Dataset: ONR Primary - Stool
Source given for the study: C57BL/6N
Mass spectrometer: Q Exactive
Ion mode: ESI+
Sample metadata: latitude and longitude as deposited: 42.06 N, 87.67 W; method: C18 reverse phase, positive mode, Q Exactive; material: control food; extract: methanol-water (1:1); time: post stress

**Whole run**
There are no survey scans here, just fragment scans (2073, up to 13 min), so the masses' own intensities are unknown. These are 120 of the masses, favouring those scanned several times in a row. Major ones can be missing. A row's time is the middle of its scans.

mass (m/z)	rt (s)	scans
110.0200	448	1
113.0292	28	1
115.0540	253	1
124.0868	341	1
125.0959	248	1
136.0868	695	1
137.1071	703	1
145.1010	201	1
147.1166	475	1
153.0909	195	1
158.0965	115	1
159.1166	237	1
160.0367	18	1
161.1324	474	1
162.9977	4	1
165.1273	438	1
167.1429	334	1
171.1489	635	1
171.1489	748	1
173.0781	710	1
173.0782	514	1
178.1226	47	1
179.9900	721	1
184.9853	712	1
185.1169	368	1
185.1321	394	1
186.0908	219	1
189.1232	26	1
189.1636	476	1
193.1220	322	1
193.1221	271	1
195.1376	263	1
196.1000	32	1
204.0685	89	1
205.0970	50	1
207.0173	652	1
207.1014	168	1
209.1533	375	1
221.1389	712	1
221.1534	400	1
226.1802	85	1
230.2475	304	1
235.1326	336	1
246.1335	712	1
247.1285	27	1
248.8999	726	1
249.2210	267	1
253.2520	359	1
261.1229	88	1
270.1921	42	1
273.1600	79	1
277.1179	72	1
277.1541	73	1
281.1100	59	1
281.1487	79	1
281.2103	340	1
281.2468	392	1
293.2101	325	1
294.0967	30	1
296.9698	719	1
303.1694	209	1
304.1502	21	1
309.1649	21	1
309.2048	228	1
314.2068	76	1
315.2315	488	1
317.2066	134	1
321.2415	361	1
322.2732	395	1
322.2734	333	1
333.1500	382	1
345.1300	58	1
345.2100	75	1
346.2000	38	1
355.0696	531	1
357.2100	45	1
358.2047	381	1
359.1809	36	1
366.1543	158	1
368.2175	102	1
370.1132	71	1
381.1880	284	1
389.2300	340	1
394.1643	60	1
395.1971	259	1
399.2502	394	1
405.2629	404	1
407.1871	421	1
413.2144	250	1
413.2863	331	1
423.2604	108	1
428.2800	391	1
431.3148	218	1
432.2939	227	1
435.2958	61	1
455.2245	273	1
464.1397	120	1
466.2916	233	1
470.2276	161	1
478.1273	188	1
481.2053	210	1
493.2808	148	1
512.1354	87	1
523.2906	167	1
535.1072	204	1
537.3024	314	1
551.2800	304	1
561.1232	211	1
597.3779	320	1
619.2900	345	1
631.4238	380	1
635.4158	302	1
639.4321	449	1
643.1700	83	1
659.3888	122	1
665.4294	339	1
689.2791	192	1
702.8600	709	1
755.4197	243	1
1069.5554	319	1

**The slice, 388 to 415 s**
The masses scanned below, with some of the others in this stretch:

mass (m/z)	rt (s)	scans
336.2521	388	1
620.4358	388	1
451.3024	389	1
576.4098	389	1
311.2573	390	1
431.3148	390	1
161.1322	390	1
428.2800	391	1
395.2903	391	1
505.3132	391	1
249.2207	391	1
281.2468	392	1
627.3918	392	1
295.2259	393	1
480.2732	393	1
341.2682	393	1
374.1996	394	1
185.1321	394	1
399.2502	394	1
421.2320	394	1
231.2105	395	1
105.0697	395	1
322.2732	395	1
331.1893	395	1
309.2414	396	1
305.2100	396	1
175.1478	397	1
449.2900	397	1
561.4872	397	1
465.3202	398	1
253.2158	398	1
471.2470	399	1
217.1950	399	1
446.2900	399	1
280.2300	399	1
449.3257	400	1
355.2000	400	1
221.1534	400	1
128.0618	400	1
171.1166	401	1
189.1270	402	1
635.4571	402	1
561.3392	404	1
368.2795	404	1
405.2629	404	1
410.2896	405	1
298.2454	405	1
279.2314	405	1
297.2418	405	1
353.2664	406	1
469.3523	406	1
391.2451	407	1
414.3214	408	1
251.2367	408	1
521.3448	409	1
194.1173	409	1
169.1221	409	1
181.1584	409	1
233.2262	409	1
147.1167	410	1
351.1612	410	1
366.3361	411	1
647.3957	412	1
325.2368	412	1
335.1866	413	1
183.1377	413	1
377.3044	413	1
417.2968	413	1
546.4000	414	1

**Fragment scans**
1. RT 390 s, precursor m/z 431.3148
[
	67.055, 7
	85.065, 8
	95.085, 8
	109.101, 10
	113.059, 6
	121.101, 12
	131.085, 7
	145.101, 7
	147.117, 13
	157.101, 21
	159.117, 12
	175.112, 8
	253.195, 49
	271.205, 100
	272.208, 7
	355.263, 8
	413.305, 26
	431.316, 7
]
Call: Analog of diosgenin (CC1CCC2(OC1)OC1CC3C4CC=C5CC(O)CCC5(C)C4CCC3(C)C1C2C); mass difference +15.9949, +O. (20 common, 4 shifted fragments) So [M+H]+ of C27H42O4. Treat the relationship as a lead only.
Peak formulas, by exact mass:
- 95.085 = C7H11+
- 109.101 = C8H13+
- 121.101 = C9H13+
- 131.085 = C10H11+
- 145.101 = C11H13+
- 147.117 = C11H15+
- 157.101 = C12H13+
- 159.117 = C12H15+
- 175.112 = C12H15O+
- 253.195 = C19H25+ (C8H18O4 lost)
- 271.205 = C19H27O+ (C8H16O3 lost)
- 431.316 = C27H43O4+ precursor

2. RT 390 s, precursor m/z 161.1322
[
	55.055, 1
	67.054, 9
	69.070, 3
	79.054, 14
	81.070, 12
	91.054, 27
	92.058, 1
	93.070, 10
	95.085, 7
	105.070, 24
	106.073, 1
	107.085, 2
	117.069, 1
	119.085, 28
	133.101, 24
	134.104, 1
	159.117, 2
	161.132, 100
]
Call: Ion formula C12H17+; adduct and structure open.
Peak formulas, by exact mass:
- 55.055 = C4H7+ (C8H10 lost)
- 67.054 = C5H7+ (C7H10 lost)
- 69.070 = C5H9+ (C7H8 lost)
- 79.054 = C6H7+ (C6H10 lost)
- 81.070 = C6H9+ (C6H8 lost)
- 91.054 = C7H7+ (C5H10 lost)
- 93.070 = C7H9+ (C5H8 lost)
- 95.085 = C7H11+ (C5H6 lost)
- 105.070 = C8H9+ (C4H8 lost)
- 107.085 = C8H11+ (C4H6 lost)
- 119.085 = C9H11+ (C3H6 lost)
- 133.101 = C10H13+ (C2H4 lost)
- 161.132 = C12H17+ precursor

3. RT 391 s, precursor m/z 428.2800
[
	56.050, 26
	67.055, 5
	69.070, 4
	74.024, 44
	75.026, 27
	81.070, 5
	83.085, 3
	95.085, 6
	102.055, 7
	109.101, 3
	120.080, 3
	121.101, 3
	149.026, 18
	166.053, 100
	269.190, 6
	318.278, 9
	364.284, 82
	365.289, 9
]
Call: C23H42NO4S+; most likely C23H41NO4S as [M+H]+. No structure assigned. Likely class: Carboxylic acids and derivatives.
Peak formulas, by exact mass:
- 56.050 = C3H6N+
- 67.055 = C5H7+
- 74.024 = C2H4NO2+
- 75.026 = C3H7S+
- 81.070 = C6H9+
- 95.085 = C7H11+
- 102.055 = C4H8NO2+
- 149.026 = C5H9O3S+
- 166.053 = C5H12NO3S+
- 318.278 = C21H36NO+ (C2H6O3S lost)
- 364.284 = C22H38NO3+ (CH4OS lost)

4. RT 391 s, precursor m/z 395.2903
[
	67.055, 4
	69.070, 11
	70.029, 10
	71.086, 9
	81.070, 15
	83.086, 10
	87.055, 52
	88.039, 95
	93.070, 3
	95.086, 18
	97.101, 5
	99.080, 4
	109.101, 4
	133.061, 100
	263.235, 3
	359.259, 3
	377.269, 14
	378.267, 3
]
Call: Level 3: C22H38N2O4 | [M+H]+ | FA 18:2 amide of asparagine or isomer. Compound class: N-acyl amide.
Peak formulas, by exact mass:
- 67.055 = C5H7+
- 69.070 = C5H9+
- 70.029 = C3H4NO+
- 71.086 = C5H11+
- 81.070 = C6H9+
- 83.086 = C6H11+
- 87.055 = C3H7N2O+
- 88.039 = C3H6NO2+
- 93.070 = C7H9+
- 95.086 = C7H11+
- 97.101 = C7H13+
- 99.080 = C6H11O+
- 109.101 = C8H13+
- 133.061 = C4H9N2O3+

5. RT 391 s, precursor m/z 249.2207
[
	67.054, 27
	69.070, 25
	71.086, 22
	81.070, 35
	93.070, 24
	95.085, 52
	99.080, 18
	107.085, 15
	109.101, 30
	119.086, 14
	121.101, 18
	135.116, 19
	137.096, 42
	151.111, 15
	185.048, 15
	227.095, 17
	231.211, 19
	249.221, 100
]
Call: Ion formula C17H29O+; adduct and structure open.
Peak formulas, by exact mass:
- 67.054 = C5H7+ (C12H22O lost)
- 69.070 = C5H9+ (C12H20O lost)
- 71.086 = C5H11+ (C12H18O lost)
- 81.070 = C6H9+ (C11H20O lost)
- 93.070 = C7H9+ (C10H20O lost)
- 95.085 = C7H11+ (C10H18O lost)
- 99.080 = C6H11O+ (C11H18 lost)
- 107.085 = C8H11+ (C9H18O lost)
- 109.101 = C8H13+ (C9H16O lost)
- 119.086 = C9H11+ (C8H18O lost)
- 121.101 = C9H13+ (C8H16O lost)
- 135.116 = C10H15+ (C7H14O lost)
- 137.096 = C9H13O+ (C8H16 lost)
- 151.111 = C10H15O+ (C7H14 lost)
- 231.211 = C17H27+ (H2O lost)
- 249.221 = C17H29O+ precursor

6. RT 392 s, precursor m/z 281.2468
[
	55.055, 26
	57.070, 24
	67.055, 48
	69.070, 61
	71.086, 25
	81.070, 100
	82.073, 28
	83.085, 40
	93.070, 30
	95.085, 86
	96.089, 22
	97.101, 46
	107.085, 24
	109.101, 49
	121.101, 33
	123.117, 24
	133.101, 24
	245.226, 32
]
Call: Ion formula C18H33O2+; adduct and structure open. Likely class: Fatty Acyls.
Peak formulas, by exact mass:
- 55.055 = C4H7+
- 57.070 = C4H9+
- 67.055 = C5H7+
- 69.070 = C5H9+
- 71.086 = C5H11+
- 81.070 = C6H9+
- 83.085 = C6H11+ (C12H22O2 lost)
- 93.070 = C7H9+ (C11H24O2 lost)
- 95.085 = C7H11+ (C11H22O2 lost)
- 97.101 = C7H13+ (C11H20O2 lost)
- 107.085 = C8H11+ (C10H22O2 lost)
- 109.101 = C8H13+ (C10H20O2 lost)
- 121.101 = C9H13+ (C9H20O2 lost)
- 123.117 = C9H15+ (C9H18O2 lost)
- 133.101 = C10H13+
- 245.226 = C18H29+ (2 H2O lost)

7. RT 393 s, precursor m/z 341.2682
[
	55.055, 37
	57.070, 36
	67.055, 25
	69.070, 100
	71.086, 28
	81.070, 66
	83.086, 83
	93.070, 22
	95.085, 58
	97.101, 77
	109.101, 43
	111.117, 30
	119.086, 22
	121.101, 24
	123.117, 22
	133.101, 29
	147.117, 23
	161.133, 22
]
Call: Ion formula C20H37O4+; adduct and structure open. Likely class: Fatty Acyls.
Peak formulas, by exact mass:
- 55.055 = C4H7+
- 57.070 = C4H9+
- 67.055 = C5H7+
- 69.070 = C5H9+
- 71.086 = C5H11+
- 81.070 = C6H9+
- 83.086 = C6H11+
- 93.070 = C7H9+
- 95.085 = C7H11+
- 97.101 = C7H13+
- 109.101 = C8H13+
- 111.117 = C8H15+
- 119.086 = C9H11+
- 121.101 = C9H13+
- 123.117 = C9H15+
- 133.101 = C10H13+
- 147.117 = C11H15+
- 161.133 = C12H17+

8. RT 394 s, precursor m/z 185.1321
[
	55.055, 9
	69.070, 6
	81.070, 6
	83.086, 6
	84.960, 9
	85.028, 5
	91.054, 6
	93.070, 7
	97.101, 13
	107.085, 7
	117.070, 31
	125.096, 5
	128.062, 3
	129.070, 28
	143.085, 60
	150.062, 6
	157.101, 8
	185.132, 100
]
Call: Ion formula C14H17+; adduct and structure open.
Peak formulas, by exact mass:
- 55.055 = C4H7+ (C10H10 lost)
- 69.070 = C5H9+ (C9H8 lost)
- 81.070 = C6H9+ (C8H8 lost)
- 83.086 = C6H11+ (C8H6 lost)
- 91.054 = C7H7+ (C7H10 lost)
- 93.070 = C7H9+ (C7H8 lost)
- 97.101 = C7H13+ (C7H4 lost)
- 107.085 = C8H11+ (C6H6 lost)
- 117.070 = C9H9+ (C5H8 lost)
- 129.070 = C10H9+ (C4H8 lost)
- 143.085 = C11H11+ (C3H6 lost)
- 157.101 = C12H13+ (C2H4 lost)
- 185.132 = C14H17+ precursor

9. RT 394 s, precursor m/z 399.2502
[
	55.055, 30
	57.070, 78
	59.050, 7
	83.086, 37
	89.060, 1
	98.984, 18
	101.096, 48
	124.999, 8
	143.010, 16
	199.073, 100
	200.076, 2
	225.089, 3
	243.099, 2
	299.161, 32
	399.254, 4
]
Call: C18H39O7P, seen as [M+H]+; assigned to Tri(butoxyethyl)phosphate, CCCCOCCOP(=O)(OCCOCCCC)OCCOCCCC. Likely class: Organic phosphoric acids and derivatives.
Structure candidates for C18H39O7P [M+H]+, most likely first:
- Tri(butoxyethyl)phosphate, CCCCOCCOP(=O)(OCCOCCCC)OCCOCCCC: 97%
- none of these: 3%
Peak formulas, by exact mass:
- 55.055 = C4H7+
- 57.070 = C4H9+ from *CCCC
- 59.050 = C3H7O+
- 83.086 = C6H11+
- 98.984 = H4O4P+
- 101.096 = C6H13O+ from *CCOCCCC
- 124.999 = C2H6O4P+
- 143.010 = C2H8O5P+
- 199.073 = C6H16O5P+
- 299.161 = C12H28O6P+ from *OP(=O)(OCCOCCCC)OCCOCCCC
- 399.254 = C18H40O7P+ precursor

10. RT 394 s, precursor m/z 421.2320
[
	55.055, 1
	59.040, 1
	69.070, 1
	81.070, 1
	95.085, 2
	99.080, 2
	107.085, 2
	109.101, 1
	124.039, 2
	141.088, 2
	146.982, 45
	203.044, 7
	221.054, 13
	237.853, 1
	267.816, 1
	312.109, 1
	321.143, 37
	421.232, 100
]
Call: Appears at about the same time as scan 9, and the two masses fit one molecule, C18H39O7P, as [M+H]+ there and [M+Na]+ here. The ion is then C18H39NaO7P+.
Structure candidates for C18H39O7P [M+Na]+, most likely first:
- Tri(butoxyethyl)phosphate, CCCCOCCOP(=O)(OCCOCCCC)OCCOCCCC: 17%
- none of these: 83%
Peak formulas, by exact mass:
- 95.085 = C7H11+
- 107.085 = C8H11+
- 146.982 = C2H5NaO4P+
- 203.044 = C6H13NaO4P+
- 221.054 = C6H15NaO5P+
- 321.143 = C12H27NaO6P+ (C6H12O lost)
- 421.232 = C18H39NaO7P+ precursor

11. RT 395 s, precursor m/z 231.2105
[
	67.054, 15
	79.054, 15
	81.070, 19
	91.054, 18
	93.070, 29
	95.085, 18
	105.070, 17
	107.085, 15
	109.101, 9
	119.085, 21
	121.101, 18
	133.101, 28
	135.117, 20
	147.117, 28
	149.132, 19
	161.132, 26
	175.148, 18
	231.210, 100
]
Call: Ion formula C17H27+; adduct and structure open.
Peak formulas, by exact mass:
- 67.054 = C5H7+ (C12H20 lost)
- 79.054 = C6H7+ (C11H20 lost)
- 81.070 = C6H9+ (C11H18 lost)
- 91.054 = C7H7+ (C10H20 lost)
- 93.070 = C7H9+ (C10H18 lost)
- 95.085 = C7H11+ (C10H16 lost)
- 105.070 = C8H9+ (C9H18 lost)
- 107.085 = C8H11+ (C9H16 lost)
- 109.101 = C8H13+ (C9H14 lost)
- 119.085 = C9H11+ (C8H16 lost)
- 121.101 = C9H13+ (C8H14 lost)
- 133.101 = C10H13+ (C7H14 lost)
- 135.117 = C10H15+ (C7H12 lost)
- 147.117 = C11H15+ (C6H12 lost)
- 149.132 = C11H17+ (C6H10 lost)
- 161.132 = C12H17+ (C5H10 lost)
- 175.148 = C13H19+ (C4H8 lost)
- 231.210 = C17H27+ precursor

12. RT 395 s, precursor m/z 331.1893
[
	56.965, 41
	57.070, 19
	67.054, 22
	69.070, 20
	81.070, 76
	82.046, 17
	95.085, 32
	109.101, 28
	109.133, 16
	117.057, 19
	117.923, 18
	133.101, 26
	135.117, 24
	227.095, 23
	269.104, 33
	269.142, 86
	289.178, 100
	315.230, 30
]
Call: Ion formula probably C20H27O4+.

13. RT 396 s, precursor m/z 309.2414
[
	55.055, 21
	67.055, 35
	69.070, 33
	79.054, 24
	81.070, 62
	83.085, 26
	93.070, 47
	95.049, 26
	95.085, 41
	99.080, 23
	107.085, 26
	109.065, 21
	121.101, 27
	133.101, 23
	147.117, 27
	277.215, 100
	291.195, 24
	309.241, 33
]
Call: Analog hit: FA 18:3;O | [M+H]+ | delta +14.0157 | +CH2. (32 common, 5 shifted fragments) Ion C19H33O3+, neutral C19H32O3. Likely change: one more CH2 (methylated form or homolog). The link is tentative.
Peak formulas, by exact mass:
- 55.055 = C4H7+
- 67.055 = C5H7+
- 69.070 = C5H9+
- 79.054 = C6H7+
- 81.070 = C6H9+
- 83.085 = C6H11+
- 93.070 = C7H9+
- 95.049 = C6H7O+
- 95.085 = C7H11+
- 99.080 = C6H11O+
- 107.085 = C8H11+
- 109.065 = C7H9O+
- 121.101 = C9H13+ (C10H20O3 lost)
- 133.101 = C10H13+ (C9H20O3 lost)
- 147.117 = C11H15+ (C8H18O3 lost)
- 277.215 = C18H29O2+ (CH4O lost)
- 309.241 = C19H33O3+ precursor

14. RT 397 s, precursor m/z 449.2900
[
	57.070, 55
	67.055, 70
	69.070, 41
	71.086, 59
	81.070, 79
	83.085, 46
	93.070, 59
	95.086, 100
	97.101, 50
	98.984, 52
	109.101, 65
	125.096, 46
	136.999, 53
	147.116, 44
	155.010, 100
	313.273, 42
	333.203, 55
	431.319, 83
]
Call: By mass alone: 147.116 C11H15+, 125.096 C8H13O+, 109.101 C8H13+, 97.101 C7H13+, 95.086 C7H11+, 93.070 C7H9+, 83.085 C6H11+, 81.070 C6H9+, 71.086 C5H11+, 69.070 C5H9+, 67.055 C5H7+, 57.070 C4H9+.

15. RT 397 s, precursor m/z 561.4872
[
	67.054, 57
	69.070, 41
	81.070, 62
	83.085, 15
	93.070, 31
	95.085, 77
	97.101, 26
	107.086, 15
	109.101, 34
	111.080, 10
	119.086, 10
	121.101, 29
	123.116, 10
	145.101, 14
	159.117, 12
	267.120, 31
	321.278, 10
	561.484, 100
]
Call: Ion formula C36H65O4+; adduct and structure open.
Structure candidates for C36H66O5 [M+H-H2O]+, most likely first:
- CCCCCCC(O)CC=CCCCCCCCC(=O)OC(=O)CCCCCCCC=CCC(O)CCCCCC: 4%
- CCCCCC=CCC(CCCCCCCCC(=O)O)OC(CC=CCCCCC)CCCCCCCCC(=O)O: 4%
- CCCCCCC(CC=CCCCCCCCC(=O)O)OC(CC=CCCCCCCCC(=O)O)CCCCCC: 4%
- CCCCCCC(O)CC=CCCCCCCCC(=O)OC(CC=CCCCCCCCC(=O)O)CCCCCC: 3%
- none of these: 85%
Peak formulas, by exact mass:
- 67.054 = C5H7+
- 69.070 = C5H9+
- 81.070 = C6H9+
- 83.085 = C6H11+
- 93.070 = C7H9+
- 95.085 = C7H11+
- 97.101 = C7H13+
- 107.086 = C8H11+
- 109.101 = C8H13+
- 111.080 = C7H11O+
- 119.086 = C9H11+
- 121.101 = C9H13+
- 123.116 = C9H15+
- 145.101 = C11H13+
- 159.117 = C12H15+
- 321.278 = C21H37O2+
- 561.484 = C36H65O4+ precursor

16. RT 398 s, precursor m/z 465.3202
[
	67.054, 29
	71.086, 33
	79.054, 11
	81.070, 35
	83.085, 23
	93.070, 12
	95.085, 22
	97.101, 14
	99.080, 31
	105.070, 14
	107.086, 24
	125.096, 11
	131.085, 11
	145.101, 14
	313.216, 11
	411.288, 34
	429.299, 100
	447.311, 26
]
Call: Ion formula C27H45O6+; adduct and structure open. Likely class: Steroids and steroid derivatives.
Peak formulas, by exact mass:
- 67.054 = C5H7+
- 71.086 = C5H11+
- 79.054 = C6H7+
- 81.070 = C6H9+
- 83.085 = C6H11+
- 93.070 = C7H9+
- 95.085 = C7H11+
- 97.101 = C7H13+
- 99.080 = C6H11O+
- 105.070 = C8H9+
- 107.086 = C8H11+
- 125.096 = C8H13O+
- 131.085 = C10H11+
- 145.101 = C11H13+
- 411.288 = C27H39O3+ (3 H2O lost)
- 429.299 = C27H41O4+ (2 H2O lost)
- 447.311 = C27H43O5+ (H2O lost)

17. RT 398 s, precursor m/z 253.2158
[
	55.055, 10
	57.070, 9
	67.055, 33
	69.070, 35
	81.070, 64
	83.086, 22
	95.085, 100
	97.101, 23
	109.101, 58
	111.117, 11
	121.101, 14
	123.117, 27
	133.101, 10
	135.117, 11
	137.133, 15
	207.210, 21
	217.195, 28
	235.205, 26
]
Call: Ion formula C16H29O2+; adduct and structure open. Likely class: Fatty Acyls.
Peak formulas, by exact mass:
- 55.055 = C4H7+ (C12H22O2 lost)
- 57.070 = C4H9+ (C12H20O2 lost)
- 67.055 = C5H7+ (C11H22O2 lost)
- 69.070 = C5H9+ (C11H20O2 lost)
- 81.070 = C6H9+ (C10H20O2 lost)
- 83.086 = C6H11+ (C10H18O2 lost)
- 95.085 = C7H11+ (C9H18O2 lost)
- 97.101 = C7H13+ (C9H16O2 lost)
- 109.101 = C8H13+ (C8H16O2 lost)
- 111.117 = C8H15+ (C8H14O2 lost)
- 121.101 = C9H13+ (C7H16O2 lost)
- 123.117 = C9H15+ (C7H14O2 lost)
- 133.101 = C10H13+
- 135.117 = C10H15+ (C6H14O2 lost)
- 137.133 = C10H17+ (C6H12O2 lost)
- 207.210 = C15H27+ (CH2O2 lost)
- 217.195 = C16H25+ (2 H2O lost)
- 235.205 = C16H27O+ (H2O lost)

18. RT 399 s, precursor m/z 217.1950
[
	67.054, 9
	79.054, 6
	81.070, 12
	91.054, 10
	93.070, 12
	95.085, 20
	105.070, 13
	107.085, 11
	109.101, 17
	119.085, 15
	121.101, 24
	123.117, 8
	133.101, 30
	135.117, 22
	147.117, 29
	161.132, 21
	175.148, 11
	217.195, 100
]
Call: Ion formula C16H25+; adduct and structure open.
Peak formulas, by exact mass:
- 67.054 = C5H7+ (C11H18 lost)
- 79.054 = C6H7+ (C10H18 lost)
- 81.070 = C6H9+ (C10H16 lost)
- 91.054 = C7H7+ (C9H18 lost)
- 93.070 = C7H9+ (C9H16 lost)
- 95.085 = C7H11+ (C9H14 lost)
- 105.070 = C8H9+ (C8H16 lost)
- 107.085 = C8H11+ (C8H14 lost)
- 109.101 = C8H13+ (C8H12 lost)
- 119.085 = C9H11+ (C7H14 lost)
- 121.101 = C9H13+ (C7H12 lost)
- 123.117 = C9H15+ (C7H10 lost)
- 133.101 = C10H13+ (C6H12 lost)
- 135.117 = C10H15+ (C6H10 lost)
- 147.117 = C11H15+ (C5H10 lost)
- 161.132 = C12H17+ (C4H8 lost)
- 175.148 = C13H19+ (C3H6 lost)
- 217.195 = C16H25+ precursor

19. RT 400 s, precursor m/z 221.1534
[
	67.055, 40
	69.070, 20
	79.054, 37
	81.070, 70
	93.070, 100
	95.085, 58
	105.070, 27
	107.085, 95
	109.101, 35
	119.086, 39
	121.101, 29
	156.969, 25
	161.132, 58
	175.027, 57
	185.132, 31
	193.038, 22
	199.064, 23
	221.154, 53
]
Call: Ion formula C14H21O2+; adduct and structure open.
Peak formulas, by exact mass:
- 67.055 = C5H7+ (C9H14O2 lost)
- 69.070 = C5H9+ (C9H12O2 lost)
- 79.054 = C6H7+ (C8H14O2 lost)
- 81.070 = C6H9+ (C8H12O2 lost)
- 93.070 = C7H9+ (C7H12O2 lost)
- 95.085 = C7H11+ (C7H10O2 lost)
- 105.070 = C8H9+ (C6H12O2 lost)
- 107.085 = C8H11+ (C6H10O2 lost)
- 109.101 = C8H13+ (C6H8O2 lost)
- 119.086 = C9H11+ (C5H10O2 lost)
- 121.101 = C9H13+ (C5H8O2 lost)
- 161.132 = C12H17+ (C2H4O2 lost)
- 185.132 = C14H17+ (2 H2O lost)
- 221.154 = C14H21O2+ precursor

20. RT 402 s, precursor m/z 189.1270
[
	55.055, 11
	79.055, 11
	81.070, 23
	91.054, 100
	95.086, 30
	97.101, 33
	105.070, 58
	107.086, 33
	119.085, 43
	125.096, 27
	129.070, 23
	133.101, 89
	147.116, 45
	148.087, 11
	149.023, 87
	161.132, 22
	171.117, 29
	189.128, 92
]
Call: Ion formula C13H17O+; adduct and structure open.
Peak formulas, by exact mass:
- 55.055 = C4H7+ (C9H10O lost)
- 79.055 = C6H7+ (C7H10O lost)
- 81.070 = C6H9+ (C7H8O lost)
- 91.054 = C7H7+ (C6H10O lost)
- 95.086 = C7H11+ (C6H6O lost)
- 97.101 = C7H13+ (C6H4O lost)
- 105.070 = C8H9+ (C5H8O lost)
- 107.086 = C8H11+ (C5H6O lost)
- 119.085 = C9H11+ (C4H6O lost)
- 125.096 = C8H13O+ (C5H4 lost)
- 129.070 = C10H9+ (C3H8O lost)
- 133.101 = C10H13+ (C3H4O lost)
- 147.116 = C11H15+ (C2H2O lost)
- 161.132 = C12H17+ (CO lost)
- 171.117 = C13H15+ (H2O lost)
- 189.128 = C13H17O+ precursor

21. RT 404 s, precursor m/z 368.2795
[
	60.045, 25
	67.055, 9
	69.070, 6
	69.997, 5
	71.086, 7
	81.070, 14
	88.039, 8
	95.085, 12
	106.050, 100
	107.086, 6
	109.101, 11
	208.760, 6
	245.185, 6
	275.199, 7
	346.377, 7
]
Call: Ion formula C21H38NO4+; adduct and structure open. Likely class: Carboxylic acids and derivatives.
Peak formulas, by exact mass:
- 60.045 = C2H6NO+
- 67.055 = C5H7+
- 69.070 = C5H9+
- 71.086 = C5H11+
- 81.070 = C6H9+
- 88.039 = C3H6NO2+
- 95.085 = C7H11+
- 106.050 = C3H8NO3+
- 107.086 = C8H11+
- 109.101 = C8H13+
- 275.199 = C18H27O2+

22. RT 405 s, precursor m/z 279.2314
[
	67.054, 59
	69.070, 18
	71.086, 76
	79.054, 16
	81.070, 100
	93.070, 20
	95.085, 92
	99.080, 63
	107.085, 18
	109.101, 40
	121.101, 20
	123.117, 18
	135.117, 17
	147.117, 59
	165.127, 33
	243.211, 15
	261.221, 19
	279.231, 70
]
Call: Ion formula C18H31O2+; adduct and structure open. Likely class: Fatty Acyls.
Peak formulas, by exact mass:
- 67.054 = C5H7+
- 69.070 = C5H9+
- 71.086 = C5H11+
- 79.054 = C6H7+
- 81.070 = C6H9+ (C12H22O2 lost)
- 93.070 = C7H9+ (C11H22O2 lost)
- 95.085 = C7H11+ (C11H20O2 lost)
- 99.080 = C6H11O+ (C12H20O lost)
- 107.085 = C8H11+ (C10H20O2 lost)
- 109.101 = C8H13+ (C10H18O2 lost)
- 121.101 = C9H13+ (C9H18O2 lost)
- 123.117 = C9H15+ (C9H16O2 lost)
- 135.117 = C10H15+ (C8H16O2 lost)
- 147.117 = C11H15+ (C7H16O2 lost)
- 165.127 = C11H17O+ (C7H14O lost)
- 243.211 = C18H27+ (2 H2O lost)
- 261.221 = C18H29O+ (H2O lost)
- 279.231 = C18H31O2+ precursor

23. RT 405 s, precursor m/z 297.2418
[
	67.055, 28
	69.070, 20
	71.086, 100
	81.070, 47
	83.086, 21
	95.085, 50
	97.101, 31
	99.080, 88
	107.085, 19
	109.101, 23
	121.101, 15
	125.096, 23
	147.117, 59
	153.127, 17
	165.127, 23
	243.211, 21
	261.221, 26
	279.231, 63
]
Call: Ion formula C18H33O3+; adduct and structure open.
Peak formulas, by exact mass:
- 67.055 = C5H7+
- 69.070 = C5H9+
- 71.086 = C5H11+
- 81.070 = C6H9+
- 83.086 = C6H11+
- 95.085 = C7H11+
- 97.101 = C7H13+
- 99.080 = C6H11O+ (C12H22O2 lost)
- 107.085 = C8H11+ (C10H22O3 lost)
- 109.101 = C8H13+ (C10H20O3 lost)
- 121.101 = C9H13+ (C9H20O3 lost)
- 125.096 = C8H13O+ (C10H20O2 lost)
- 147.117 = C11H15+
- 153.127 = C10H17O+ (C8H16O2 lost)
- 165.127 = C11H17O+ (C7H16O2 lost)
- 243.211 = C18H27+ (3 H2O lost)
- 261.221 = C18H29O+ (2 H2O lost)
- 279.231 = C18H31O2+ (H2O lost)

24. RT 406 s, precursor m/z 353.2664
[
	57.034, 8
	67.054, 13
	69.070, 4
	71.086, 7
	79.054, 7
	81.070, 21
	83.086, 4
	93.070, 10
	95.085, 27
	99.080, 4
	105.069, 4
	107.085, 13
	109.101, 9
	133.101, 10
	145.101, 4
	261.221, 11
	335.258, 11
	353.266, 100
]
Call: C21H36O4, [M+H]+: MG 18:3 or an isomer (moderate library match). Double-bond position and branching are not determined. Class: monoacylglycerol.
Peak formulas, by exact mass:
- 57.034 = C3H5O+
- 67.054 = C5H7+
- 69.070 = C5H9+
- 79.054 = C6H7+
- 81.070 = C6H9+
- 83.086 = C6H11+
- 93.070 = C7H9+
- 95.085 = C7H11+
- 99.080 = C6H11O+
- 105.069 = C8H9+
- 107.085 = C8H11+
- 109.101 = C8H13+
- 133.101 = C10H13+
- 145.101 = C11H13+
- 261.221 = C18H29O+ (C3H8O3 lost)
- 353.266 = C21H37O4+ precursor

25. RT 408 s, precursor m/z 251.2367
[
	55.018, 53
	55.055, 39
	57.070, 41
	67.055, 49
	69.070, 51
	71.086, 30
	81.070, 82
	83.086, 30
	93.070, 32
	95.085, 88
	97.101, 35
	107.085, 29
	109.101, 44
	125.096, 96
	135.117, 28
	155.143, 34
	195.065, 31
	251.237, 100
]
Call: Ion formula C17H31O+; adduct and structure open.
Peak formulas, by exact mass:
- 55.018 = C3H3O+ (C14H28 lost)
- 55.055 = C4H7+ (C13H24O lost)
- 57.070 = C4H9+ (C13H22O lost)
- 67.055 = C5H7+ (C12H24O lost)
- 69.070 = C5H9+ (C12H22O lost)
- 71.086 = C5H11+ (C12H20O lost)
- 81.070 = C6H9+ (C11H22O lost)
- 83.086 = C6H11+ (C11H20O lost)
- 93.070 = C7H9+ (C10H22O lost)
- 95.085 = C7H11+ (C10H20O lost)
- 97.101 = C7H13+ (C10H18O lost)
- 107.085 = C8H11+ (C9H20O lost)
- 109.101 = C8H13+ (C9H18O lost)
- 125.096 = C8H13O+ (C9H18 lost)
- 135.117 = C10H15+ (C7H16O lost)
- 155.143 = C10H19O+ (C7H12 lost)
- 251.237 = C17H31O+ precursor

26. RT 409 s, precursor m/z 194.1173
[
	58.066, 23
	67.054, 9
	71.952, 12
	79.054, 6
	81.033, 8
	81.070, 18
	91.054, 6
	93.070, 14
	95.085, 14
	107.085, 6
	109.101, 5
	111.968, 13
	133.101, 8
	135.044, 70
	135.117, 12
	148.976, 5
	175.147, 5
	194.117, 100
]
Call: Ion formula C11H16NO2+; adduct and structure open.
Peak formulas, by exact mass:
- 58.066 = C3H8N+ (C8H8O2 lost)
- 67.054 = C5H7+ (C6H9NO2 lost)
- 79.054 = C6H7+ (C5H9NO2 lost)
- 81.033 = C5H5O+ (C6H11NO lost)
- 81.070 = C6H9+ (C5H7NO2 lost)
- 91.054 = C7H7+ (C4H9NO2 lost)
- 93.070 = C7H9+ (C4H7NO2 lost)
- 95.085 = C7H11+ (C4H5NO2 lost)
- 107.085 = C8H11+ (C3H5NO2 lost)
- 109.101 = C8H13+ (C3H3NO2 lost)
- 133.101 = C10H13+ (CH3NO2 lost)
- 135.044 = C8H7O2+ (C3H9N lost)
- 135.117 = C10H15+ (CHNO2 lost)
- 194.117 = C11H16NO2+ precursor

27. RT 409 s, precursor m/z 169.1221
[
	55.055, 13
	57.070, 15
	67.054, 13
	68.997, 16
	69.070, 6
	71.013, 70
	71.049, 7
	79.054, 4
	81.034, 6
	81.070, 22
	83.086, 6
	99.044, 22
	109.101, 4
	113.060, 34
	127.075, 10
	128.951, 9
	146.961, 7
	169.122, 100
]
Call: Ion formula C10H17O2+; adduct and structure open.
Peak formulas, by exact mass:
- 55.055 = C4H7+ (C6H10O2 lost)
- 57.070 = C4H9+ (C6H8O2 lost)
- 67.054 = C5H7+ (C5H10O2 lost)
- 68.997 = C3HO2+ (C7H16 lost)
- 69.070 = C5H9+ (C5H8O2 lost)
- 71.013 = C3H3O2+ (C7H14 lost)
- 71.049 = C4H7O+ (C6H10O lost)
- 79.054 = C6H7+ (C4H10O2 lost)
- 81.034 = C5H5O+ (C5H12O lost)
- 81.070 = C6H9+ (C4H8O2 lost)
- 83.086 = C6H11+ (C4H6O2 lost)
- 99.044 = C5H7O2+ (C5H10 lost)
- 109.101 = C8H13+ (C2H4O2 lost)
- 113.060 = C6H9O2+ (C4H8 lost)
- 127.075 = C7H11O2+ (C3H6 lost)
- 169.122 = C10H17O2+ precursor

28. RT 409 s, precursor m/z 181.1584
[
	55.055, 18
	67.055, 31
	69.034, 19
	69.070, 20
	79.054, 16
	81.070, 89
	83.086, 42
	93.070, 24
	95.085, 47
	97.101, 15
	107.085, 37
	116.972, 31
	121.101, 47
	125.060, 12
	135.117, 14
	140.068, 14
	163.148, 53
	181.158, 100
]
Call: Ion formula C12H21O+; adduct and structure open.
Peak formulas, by exact mass:
- 55.055 = C4H7+ (C8H14O lost)
- 67.055 = C5H7+ (C7H14O lost)
- 69.034 = C4H5O+ (C8H16 lost)
- 69.070 = C5H9+ (C7H12O lost)
- 79.054 = C6H7+ (C6H14O lost)
- 81.070 = C6H9+ (C6H12O lost)
- 83.086 = C6H11+ (C6H10O lost)
- 93.070 = C7H9+ (C5H12O lost)
- 95.085 = C7H11+ (C5H10O lost)
- 97.101 = C7H13+ (C5H8O lost)
- 107.085 = C8H11+ (C4H10O lost)
- 121.101 = C9H13+ (C3H8O lost)
- 135.117 = C10H15+ (C2H6O lost)
- 163.148 = C12H19+ (H2O lost)
- 181.158 = C12H21O+ precursor

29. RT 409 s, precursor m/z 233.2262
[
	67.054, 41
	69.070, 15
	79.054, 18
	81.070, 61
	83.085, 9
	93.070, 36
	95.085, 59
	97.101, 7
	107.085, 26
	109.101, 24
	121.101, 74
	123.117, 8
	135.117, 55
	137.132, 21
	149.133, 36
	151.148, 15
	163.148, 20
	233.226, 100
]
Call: Ion formula C17H29+; adduct and structure open.
Peak formulas, by exact mass:
- 67.054 = C5H7+ (C12H22 lost)
- 69.070 = C5H9+ (C12H20 lost)
- 79.054 = C6H7+ (C11H22 lost)
- 81.070 = C6H9+ (C11H20 lost)
- 83.085 = C6H11+ (C11H18 lost)
- 93.070 = C7H9+ (C10H20 lost)
- 95.085 = C7H11+ (C10H18 lost)
- 97.101 = C7H13+ (C10H16 lost)
- 107.085 = C8H11+ (C9H18 lost)
- 109.101 = C8H13+ (C9H16 lost)
- 121.101 = C9H13+ (C8H16 lost)
- 123.117 = C9H15+ (C8H14 lost)
- 135.117 = C10H15+ (C7H14 lost)
- 137.132 = C10H17+ (C7H12 lost)
- 149.133 = C11H17+ (C6H12 lost)
- 151.148 = C11H19+ (C6H10 lost)
- 163.148 = C12H19+ (C5H10 lost)
- 233.226 = C17H29+ precursor

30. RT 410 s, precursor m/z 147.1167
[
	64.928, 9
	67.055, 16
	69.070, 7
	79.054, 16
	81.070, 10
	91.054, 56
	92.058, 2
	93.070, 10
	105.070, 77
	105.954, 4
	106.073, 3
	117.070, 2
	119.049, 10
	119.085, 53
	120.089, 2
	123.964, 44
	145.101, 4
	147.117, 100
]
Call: Ion formula C11H15+; adduct and structure open.
Peak formulas, by exact mass:
- 67.055 = C5H7+ (C6H8 lost)
- 69.070 = C5H9+ (C6H6 lost)
- 79.054 = C6H7+ (C5H8 lost)
- 81.070 = C6H9+ (C5H6 lost)
- 91.054 = C7H7+ (C4H8 lost)
- 93.070 = C7H9+ (C4H6 lost)
- 105.070 = C8H9+ (C3H6 lost)
- 119.085 = C9H11+ (C2H4 lost)
- 147.117 = C11H15+ precursor

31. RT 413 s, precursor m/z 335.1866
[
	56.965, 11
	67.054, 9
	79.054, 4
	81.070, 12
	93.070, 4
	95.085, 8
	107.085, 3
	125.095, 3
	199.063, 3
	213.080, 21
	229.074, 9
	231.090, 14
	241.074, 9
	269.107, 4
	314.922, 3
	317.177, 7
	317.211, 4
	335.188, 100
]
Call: Losses from the precursor: H2O to 317.177. By mass alone: 107.085 C8H11+, 95.085 C7H11+, 93.070 C7H9+, 81.070 C6H9+, 79.054 C6H7+, 67.054 C5H7+.

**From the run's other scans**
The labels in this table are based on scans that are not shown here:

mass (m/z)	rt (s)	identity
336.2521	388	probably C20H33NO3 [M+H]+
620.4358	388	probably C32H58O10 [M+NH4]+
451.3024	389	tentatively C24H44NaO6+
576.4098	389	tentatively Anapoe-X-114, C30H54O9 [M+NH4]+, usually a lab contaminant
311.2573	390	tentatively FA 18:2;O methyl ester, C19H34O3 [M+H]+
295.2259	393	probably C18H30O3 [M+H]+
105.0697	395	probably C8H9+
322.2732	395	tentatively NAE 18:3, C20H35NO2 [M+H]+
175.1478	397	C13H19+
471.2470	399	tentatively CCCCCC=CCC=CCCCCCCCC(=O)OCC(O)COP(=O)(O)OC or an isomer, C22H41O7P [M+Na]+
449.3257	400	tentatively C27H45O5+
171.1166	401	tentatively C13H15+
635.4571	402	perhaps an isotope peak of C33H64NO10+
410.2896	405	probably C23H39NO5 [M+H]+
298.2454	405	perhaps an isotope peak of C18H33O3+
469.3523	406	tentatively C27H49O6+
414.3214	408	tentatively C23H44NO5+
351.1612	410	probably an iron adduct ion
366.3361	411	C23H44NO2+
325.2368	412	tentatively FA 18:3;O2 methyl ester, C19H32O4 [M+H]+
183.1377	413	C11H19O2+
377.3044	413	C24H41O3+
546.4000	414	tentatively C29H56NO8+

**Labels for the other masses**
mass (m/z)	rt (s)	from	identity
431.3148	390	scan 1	probably C27H42O4 [M+H]+
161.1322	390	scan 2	C12H17+
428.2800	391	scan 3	probably C23H41NO4S [M+H]+
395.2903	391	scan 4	tentatively FA 18:2 amide of asparagine or an isomer, C22H38N2O4 [M+H]+
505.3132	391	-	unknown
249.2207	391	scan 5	C17H29O+
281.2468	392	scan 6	C18H33O2+
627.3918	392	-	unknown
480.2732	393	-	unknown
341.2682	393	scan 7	C20H37O4+
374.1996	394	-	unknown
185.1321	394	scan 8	C14H17+
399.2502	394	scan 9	Tri(butoxyethyl)phosphate, C18H39O7P [M+H]+, usually a lab contaminant
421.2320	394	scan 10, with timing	probably [M+Na]+ of the molecule that gives 399.2502 (Tri(butoxyethyl)phosphate), usually a lab contaminant
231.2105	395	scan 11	C17H27+
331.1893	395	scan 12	tentatively C20H27O4+
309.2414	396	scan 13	probably C19H32O3 [M+H]+
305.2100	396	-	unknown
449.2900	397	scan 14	unknown
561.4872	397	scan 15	C36H65O4+
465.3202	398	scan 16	C27H45O6+
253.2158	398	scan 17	C16H29O2+
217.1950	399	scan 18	C16H25+
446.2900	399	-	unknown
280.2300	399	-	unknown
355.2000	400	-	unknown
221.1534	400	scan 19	C14H21O2+
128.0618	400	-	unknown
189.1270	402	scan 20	C13H17O+
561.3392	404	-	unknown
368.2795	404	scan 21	C21H38NO4+
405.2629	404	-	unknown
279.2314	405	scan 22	C18H31O2+
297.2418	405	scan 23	C18H33O3+
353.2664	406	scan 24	tentatively MG 18:3 or an isomer, C21H36O4 [M+H]+
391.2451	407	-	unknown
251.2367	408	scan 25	C17H31O+
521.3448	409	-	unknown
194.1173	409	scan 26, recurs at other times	C11H16NO2+ (perhaps background, or a peak's tail)
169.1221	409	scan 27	C10H17O2+
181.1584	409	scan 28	C12H21O+
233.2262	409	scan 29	C17H29+
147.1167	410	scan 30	C11H15+
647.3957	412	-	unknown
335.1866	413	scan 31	unknown
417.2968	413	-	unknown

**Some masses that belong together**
- At 394 s, 2 masses probably come from one molecule, Tri(butoxyethyl)phosphate (C18H39O7P), usually a lab contaminant: 399.2502 [M+H]+ and 421.2320 [M+Na]+.